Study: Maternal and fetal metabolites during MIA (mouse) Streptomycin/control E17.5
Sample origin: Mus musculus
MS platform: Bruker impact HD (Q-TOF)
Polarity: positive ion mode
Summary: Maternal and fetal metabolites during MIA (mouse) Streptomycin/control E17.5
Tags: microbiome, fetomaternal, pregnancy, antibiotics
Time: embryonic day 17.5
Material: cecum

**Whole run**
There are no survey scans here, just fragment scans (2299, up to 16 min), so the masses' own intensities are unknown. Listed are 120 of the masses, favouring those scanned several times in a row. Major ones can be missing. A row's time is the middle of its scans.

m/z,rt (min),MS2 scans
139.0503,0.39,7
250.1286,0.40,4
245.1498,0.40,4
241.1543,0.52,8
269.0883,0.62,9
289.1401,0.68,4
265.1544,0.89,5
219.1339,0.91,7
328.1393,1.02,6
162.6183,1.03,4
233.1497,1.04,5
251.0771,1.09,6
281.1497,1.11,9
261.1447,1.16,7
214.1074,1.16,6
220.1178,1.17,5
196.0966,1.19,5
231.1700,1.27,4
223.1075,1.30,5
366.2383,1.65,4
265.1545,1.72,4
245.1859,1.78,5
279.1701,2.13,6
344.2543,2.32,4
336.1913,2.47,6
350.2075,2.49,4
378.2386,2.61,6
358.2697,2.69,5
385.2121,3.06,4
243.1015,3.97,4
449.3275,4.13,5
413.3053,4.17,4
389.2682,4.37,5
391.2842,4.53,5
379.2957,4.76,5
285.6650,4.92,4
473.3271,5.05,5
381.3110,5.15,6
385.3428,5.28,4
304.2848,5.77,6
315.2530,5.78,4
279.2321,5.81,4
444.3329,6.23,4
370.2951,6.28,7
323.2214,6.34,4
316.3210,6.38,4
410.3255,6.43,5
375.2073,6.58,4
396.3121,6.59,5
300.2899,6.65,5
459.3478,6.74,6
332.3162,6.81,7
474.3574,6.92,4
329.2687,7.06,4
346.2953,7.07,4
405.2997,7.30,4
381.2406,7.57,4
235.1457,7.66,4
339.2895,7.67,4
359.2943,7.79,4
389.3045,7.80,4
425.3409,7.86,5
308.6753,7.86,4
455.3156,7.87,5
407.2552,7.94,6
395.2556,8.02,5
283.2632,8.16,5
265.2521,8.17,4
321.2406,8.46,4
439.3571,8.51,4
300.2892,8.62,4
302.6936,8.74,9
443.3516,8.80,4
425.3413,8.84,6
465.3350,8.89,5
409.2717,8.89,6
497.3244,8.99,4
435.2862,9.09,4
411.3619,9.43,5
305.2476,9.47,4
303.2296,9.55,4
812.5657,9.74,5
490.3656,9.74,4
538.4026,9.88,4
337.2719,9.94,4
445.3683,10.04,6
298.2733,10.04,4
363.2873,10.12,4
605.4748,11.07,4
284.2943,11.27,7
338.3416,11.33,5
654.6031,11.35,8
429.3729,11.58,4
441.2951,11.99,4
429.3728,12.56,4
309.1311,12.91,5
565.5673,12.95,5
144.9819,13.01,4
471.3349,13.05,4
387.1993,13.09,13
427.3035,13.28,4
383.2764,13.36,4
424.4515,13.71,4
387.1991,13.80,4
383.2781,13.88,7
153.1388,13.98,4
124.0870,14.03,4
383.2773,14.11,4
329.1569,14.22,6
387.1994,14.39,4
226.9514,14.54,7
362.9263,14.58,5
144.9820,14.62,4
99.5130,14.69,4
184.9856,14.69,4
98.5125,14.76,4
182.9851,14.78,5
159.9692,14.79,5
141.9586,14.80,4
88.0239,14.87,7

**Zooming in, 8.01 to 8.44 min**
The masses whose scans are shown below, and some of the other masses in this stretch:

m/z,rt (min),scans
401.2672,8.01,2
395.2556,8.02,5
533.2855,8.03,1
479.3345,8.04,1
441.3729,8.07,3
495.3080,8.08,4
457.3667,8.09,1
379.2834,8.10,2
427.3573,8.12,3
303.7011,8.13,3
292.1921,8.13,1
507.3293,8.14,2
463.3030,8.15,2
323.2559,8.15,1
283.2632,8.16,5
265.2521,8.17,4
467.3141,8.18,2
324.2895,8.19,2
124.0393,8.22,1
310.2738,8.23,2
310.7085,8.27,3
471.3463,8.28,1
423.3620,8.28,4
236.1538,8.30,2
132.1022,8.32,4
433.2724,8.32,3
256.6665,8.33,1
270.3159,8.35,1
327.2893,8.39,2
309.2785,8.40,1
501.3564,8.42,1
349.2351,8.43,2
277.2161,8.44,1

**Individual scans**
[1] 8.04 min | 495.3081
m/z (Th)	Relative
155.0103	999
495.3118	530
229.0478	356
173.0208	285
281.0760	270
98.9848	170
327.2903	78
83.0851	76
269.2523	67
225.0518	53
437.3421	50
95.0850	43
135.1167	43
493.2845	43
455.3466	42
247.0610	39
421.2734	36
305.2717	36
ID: Likely the lipid LPG O-18:2 (C24H47O8P, [M+H]+).
Annotated peaks: 83.0851 C6H11+; 95.0850 C7H11+; 98.9848 H4O4P+; 135.1167 C10H15+; 155.0103 C3H8O5P+; 173.0208 C3H10O6P+; 225.0518 C7H14O6P+; 327.2903 C20H39O3+ loss of C4H9O5P; 495.3118 precursor

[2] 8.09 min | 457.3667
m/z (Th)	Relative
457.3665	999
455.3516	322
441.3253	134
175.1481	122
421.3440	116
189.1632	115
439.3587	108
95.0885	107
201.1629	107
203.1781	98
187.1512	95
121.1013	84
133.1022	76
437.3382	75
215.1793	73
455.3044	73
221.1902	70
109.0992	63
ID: Ion formula C30H49O3+; adduct and structure open.
Annotated peaks: 121.1013 C9H13+; 133.1022 C10H13+; 175.1481 C13H19+; 189.1632 C14H21+; 201.1629 C15H21+; 203.1781 C15H23+; 215.1793 C16H23+; 221.1902 C15H25O+; 421.3440 C30H45O+ loss of 2 H2O; 439.3587 C30H47O2+ loss of H2O; 457.3665 precursor

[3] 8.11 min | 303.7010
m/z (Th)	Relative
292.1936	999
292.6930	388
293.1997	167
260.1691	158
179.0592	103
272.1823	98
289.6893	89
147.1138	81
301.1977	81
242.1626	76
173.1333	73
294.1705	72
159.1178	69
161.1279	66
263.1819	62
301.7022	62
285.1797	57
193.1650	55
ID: Not annotated.

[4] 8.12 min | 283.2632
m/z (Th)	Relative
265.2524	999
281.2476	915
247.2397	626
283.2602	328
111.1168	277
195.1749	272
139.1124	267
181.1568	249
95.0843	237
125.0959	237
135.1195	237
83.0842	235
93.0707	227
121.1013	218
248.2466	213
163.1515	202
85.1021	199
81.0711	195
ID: [M+H]+ of FA 18:1, C18H34O2.
Annotated peaks: 81.0711 C6H9+; 83.0842 C6H11+; 85.1021 C6H13+ loss of C12H22O2; 93.0707 C7H9+; 95.0843 C7H11+ loss of C11H24O2; 111.1168 C8H15+ loss of C10H20O2; 121.1013 C9H13+; 125.0959 C8H13O+ loss of C10H22O; 139.1124 C9H15O+ loss of C9H20O; 195.1749 C13H23O+ loss of C5H12O; 265.2524 C18H33O+ loss of H2O; 283.2602 precursor

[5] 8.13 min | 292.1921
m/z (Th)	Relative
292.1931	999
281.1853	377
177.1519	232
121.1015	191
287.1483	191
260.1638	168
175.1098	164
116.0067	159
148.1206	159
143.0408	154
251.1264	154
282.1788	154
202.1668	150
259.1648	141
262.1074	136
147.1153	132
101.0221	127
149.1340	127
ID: By mass alone: 121.1015 C9H13+.

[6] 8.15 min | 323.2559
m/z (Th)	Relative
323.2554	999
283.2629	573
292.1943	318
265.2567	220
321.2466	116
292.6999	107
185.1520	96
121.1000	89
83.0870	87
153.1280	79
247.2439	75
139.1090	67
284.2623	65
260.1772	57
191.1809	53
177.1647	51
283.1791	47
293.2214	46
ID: Ion formula probably C18H36NaO3+. This scan alone may not settle the call.

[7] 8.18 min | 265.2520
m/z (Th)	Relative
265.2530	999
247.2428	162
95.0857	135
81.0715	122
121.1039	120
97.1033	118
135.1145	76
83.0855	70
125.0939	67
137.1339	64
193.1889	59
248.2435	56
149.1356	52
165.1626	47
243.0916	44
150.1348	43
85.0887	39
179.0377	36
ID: Appears at about the same time as scan 4, and the two masses fit one molecule, C18H34O2, as [M+H]+ there and [M+H-H2O]+ here. Likely the lipid FA 18:1 (C18H34O2, [M+H-H2O]+).

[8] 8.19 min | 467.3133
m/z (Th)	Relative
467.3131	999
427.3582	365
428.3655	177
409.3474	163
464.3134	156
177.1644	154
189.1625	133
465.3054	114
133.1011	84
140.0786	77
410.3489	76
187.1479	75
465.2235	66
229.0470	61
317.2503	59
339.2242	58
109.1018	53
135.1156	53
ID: By mass alone: 133.1011 C10H13+, 109.1018 C8H13+.

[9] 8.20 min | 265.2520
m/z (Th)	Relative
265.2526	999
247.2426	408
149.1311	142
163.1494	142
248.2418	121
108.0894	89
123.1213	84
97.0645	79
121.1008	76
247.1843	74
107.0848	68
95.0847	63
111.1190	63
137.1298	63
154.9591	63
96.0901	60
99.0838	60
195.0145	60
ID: Comes out with scan 4, and the two masses fit one molecule, C18H34O2, as [M+H]+ there and [M+H-H2O]+ here. So this ion is probably C18H33O+.

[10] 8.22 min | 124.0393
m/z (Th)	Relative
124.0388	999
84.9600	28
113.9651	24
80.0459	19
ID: Ion formula probably C6H6NO2+. This spectrum alone may not be enough to confirm it.

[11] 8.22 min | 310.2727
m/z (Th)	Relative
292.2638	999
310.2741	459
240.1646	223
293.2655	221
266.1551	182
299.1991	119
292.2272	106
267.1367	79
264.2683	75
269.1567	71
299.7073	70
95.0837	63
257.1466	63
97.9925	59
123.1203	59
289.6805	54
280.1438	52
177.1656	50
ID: Ion formula probably C19H36NO2+.
Annotated peaks: 264.2683 C18H34N+ loss of CH2O2; 292.2638 C19H34NO+ loss of H2O; 310.2741 precursor

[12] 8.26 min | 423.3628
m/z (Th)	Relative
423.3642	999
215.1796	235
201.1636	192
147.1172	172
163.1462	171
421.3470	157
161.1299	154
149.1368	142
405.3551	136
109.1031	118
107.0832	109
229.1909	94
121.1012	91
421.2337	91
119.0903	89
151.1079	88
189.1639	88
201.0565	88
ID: Ion formula probably C30H47O+.

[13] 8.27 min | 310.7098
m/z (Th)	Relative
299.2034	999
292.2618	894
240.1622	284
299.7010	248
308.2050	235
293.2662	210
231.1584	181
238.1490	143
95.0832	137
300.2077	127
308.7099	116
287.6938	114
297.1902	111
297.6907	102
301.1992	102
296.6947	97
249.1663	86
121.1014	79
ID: Unknown.

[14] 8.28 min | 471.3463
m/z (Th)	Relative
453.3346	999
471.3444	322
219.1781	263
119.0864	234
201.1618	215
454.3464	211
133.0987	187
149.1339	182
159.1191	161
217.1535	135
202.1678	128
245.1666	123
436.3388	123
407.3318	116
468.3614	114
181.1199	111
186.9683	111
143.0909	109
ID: Ion formula C30H47O4+; adduct and structure open.

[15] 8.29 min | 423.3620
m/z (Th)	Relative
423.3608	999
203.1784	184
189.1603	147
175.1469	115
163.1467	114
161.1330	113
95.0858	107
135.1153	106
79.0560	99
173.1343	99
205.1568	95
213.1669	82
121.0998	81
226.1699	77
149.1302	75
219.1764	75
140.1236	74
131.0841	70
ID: Ion formula C30H47O+; adduct and structure open. This scan alone may not settle the call.

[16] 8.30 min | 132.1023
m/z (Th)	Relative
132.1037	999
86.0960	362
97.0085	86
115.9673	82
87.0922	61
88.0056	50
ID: Mass differences fit CH2O2 to 86.0960. By mass alone: 87.0922 C4H11N2+, 86.0960 C5H12N+. Ranked ion formulas (unconfirmed): C6H14NO2+, score 0.20.

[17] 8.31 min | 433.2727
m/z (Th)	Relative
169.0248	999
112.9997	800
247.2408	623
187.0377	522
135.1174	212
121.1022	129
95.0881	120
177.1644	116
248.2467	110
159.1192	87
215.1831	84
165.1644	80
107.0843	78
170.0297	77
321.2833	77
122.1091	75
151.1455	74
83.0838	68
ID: Ion formula probably C22H42O6P+.
Annotated peaks: 107.0843 C8H11+; 112.9997 CH6O4P+; 121.1022 C9H13+; 135.1174 C10H15+; 165.1644 C12H21+; 169.0248 C4H10O5P+; 177.1644 C13H21+; 247.2408 C18H31+ loss of C4H11O6P
Chance of each structure for C22H41O6P [M+H]+: 14% CCCCCC=CCC=CCCCCCCC=COCC(O)COP(=O)(O)OC (in silico); 4% CCCCCCCCC=CCCCCCCCC(=O)OCC1COP(=O)(OC)O1; 82% none of these

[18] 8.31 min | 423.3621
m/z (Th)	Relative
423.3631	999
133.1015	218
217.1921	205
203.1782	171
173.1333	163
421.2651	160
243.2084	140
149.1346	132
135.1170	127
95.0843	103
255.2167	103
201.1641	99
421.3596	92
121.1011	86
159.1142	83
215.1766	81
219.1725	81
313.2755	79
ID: Ion formula C30H47O+; adduct and structure open.

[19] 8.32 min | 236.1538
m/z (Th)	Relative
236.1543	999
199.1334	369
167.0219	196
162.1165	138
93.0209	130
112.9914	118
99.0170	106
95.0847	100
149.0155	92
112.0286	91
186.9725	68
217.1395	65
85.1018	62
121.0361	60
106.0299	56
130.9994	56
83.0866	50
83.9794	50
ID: By mass alone: 85.1018 C6H13+, 83.0866 C6H11+.

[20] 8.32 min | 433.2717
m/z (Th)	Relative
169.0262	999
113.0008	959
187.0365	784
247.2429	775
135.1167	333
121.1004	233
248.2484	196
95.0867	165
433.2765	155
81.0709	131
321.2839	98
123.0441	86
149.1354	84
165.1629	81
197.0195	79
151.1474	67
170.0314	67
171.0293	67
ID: Ion formula probably C22H42O6P+.
Annotated peaks: 81.0709 C6H9+; 95.0867 C7H11+; 113.0008 CH6O4P+; 121.1004 C9H13+; 123.0441 C7H7O2+; 135.1167 C10H15+; 151.1474 C11H19+; 165.1629 C12H21+; 169.0262 C4H10O5P+; 187.0365 C4H12O6P+; 197.0195 C5H10O6P+; 247.2429 C18H31+ loss of C4H11O6P; 433.2765 precursor
Chance of each structure for C22H41O6P [M+H]+: 14% CCCCCC=CCC=CCCCCCCC=COCC(O)COP(=O)(O)OC (in silico); 4% CCCCCCCCC=CCCCCCCCC(=O)OCC1COP(=O)(OC)O1; 82% none of these

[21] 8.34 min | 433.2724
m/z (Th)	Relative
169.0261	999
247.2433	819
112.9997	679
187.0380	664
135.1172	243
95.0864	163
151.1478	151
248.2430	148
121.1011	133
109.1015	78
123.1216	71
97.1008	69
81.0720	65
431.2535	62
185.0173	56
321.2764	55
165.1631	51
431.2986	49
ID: Ion formula probably C22H42O6P+.
Annotated peaks: 95.0864 C7H11+; 97.1008 C7H13+; 109.1015 C8H13+; 112.9997 CH6O4P+; 121.1011 C9H13+; 135.1172 C10H15+; 151.1478 C11H19+; 165.1631 C12H21+; 169.0261 C4H10O5P+; 247.2433 C18H31+ loss of C4H11O6P; 321.2764 C21H37O2+ loss of CH5O4P
Chance of each structure for C22H41O6P [M+H]+: 14% CCCCCC=CCC=CCCCCCCC=COCC(O)COP(=O)(O)OC (in silico); 4% CCCCCCCCC=CCCCCCCCC(=O)OCC1COP(=O)(OC)O1; 82% none of these

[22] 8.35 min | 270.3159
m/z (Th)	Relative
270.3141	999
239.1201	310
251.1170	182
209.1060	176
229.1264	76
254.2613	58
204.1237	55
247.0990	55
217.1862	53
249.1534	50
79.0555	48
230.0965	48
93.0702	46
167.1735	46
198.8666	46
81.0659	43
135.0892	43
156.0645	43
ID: Ion formula probably C18H40N+.

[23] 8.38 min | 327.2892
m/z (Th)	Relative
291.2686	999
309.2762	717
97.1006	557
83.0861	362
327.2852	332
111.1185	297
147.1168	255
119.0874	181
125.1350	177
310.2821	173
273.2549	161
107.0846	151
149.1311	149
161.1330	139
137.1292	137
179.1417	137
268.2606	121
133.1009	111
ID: Ion formula C20H39O3+; adduct and structure open. This scan alone may not settle the call.
Annotated peaks: 83.0861 C6H11+; 97.1006 C7H13+; 107.0846 C8H11+; 133.1009 C10H13+; 147.1168 C11H15+; 161.1330 C12H17+; 179.1417 C12H19O+; 291.2686 C20H35O+ loss of 2 H2O

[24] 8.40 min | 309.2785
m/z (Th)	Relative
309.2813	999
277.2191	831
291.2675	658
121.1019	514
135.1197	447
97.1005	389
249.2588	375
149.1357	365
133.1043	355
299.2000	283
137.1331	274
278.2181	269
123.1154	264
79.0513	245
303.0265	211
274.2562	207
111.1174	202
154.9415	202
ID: Ion formula C20H37O2+; adduct and structure open.

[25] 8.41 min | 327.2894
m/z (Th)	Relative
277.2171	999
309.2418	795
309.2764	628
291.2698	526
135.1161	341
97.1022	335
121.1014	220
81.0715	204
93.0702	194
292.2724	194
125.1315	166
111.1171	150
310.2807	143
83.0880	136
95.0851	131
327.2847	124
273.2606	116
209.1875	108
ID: Ion formula C20H39O3+; adduct and structure open.

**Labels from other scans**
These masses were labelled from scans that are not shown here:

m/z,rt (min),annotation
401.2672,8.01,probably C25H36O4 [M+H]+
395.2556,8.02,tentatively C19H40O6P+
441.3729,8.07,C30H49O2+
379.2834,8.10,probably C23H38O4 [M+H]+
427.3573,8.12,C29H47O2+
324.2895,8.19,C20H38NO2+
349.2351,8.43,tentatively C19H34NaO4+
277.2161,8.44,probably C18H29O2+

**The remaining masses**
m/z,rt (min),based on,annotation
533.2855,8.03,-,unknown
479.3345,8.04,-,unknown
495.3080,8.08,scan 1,"likely LPG O-18:2, C24H47O8P [M+H]+"
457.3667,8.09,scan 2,C30H49O3+
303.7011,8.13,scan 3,unknown
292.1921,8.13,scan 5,unknown
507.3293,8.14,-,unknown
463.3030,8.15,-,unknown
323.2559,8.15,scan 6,tentatively C18H36NaO3+
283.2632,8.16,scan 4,"FA 18:1, C18H34O2 [M+H]+"
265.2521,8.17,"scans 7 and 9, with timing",probably [M+H-H2O]+ of the molecule that gives 283.2632 (FA 18:1)
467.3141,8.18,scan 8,unknown
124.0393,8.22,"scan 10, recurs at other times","tentatively C6H6NO2+ (perhaps background, or a peak's tail)"
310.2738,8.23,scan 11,tentatively C19H36NO2+
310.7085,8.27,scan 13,unknown
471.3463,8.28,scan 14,probably C30H47O4+
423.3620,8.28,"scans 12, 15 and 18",tentatively C30H47O+
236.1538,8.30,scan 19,unknown
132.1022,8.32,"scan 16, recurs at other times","unknown (perhaps background, or a peak's tail)"
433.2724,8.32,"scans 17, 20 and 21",tentatively C22H42O6P+
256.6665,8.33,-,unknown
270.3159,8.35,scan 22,tentatively C18H40N+
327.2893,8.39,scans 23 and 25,probably C20H39O3+
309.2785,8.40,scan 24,probably C20H37O2+
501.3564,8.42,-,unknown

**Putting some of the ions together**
- At 8.16 min, 2 masses probably come from one molecule, FA 18:1 (C18H34O2): 283.2632 [M+H]+ and 265.2521 [M+H-H2O]+.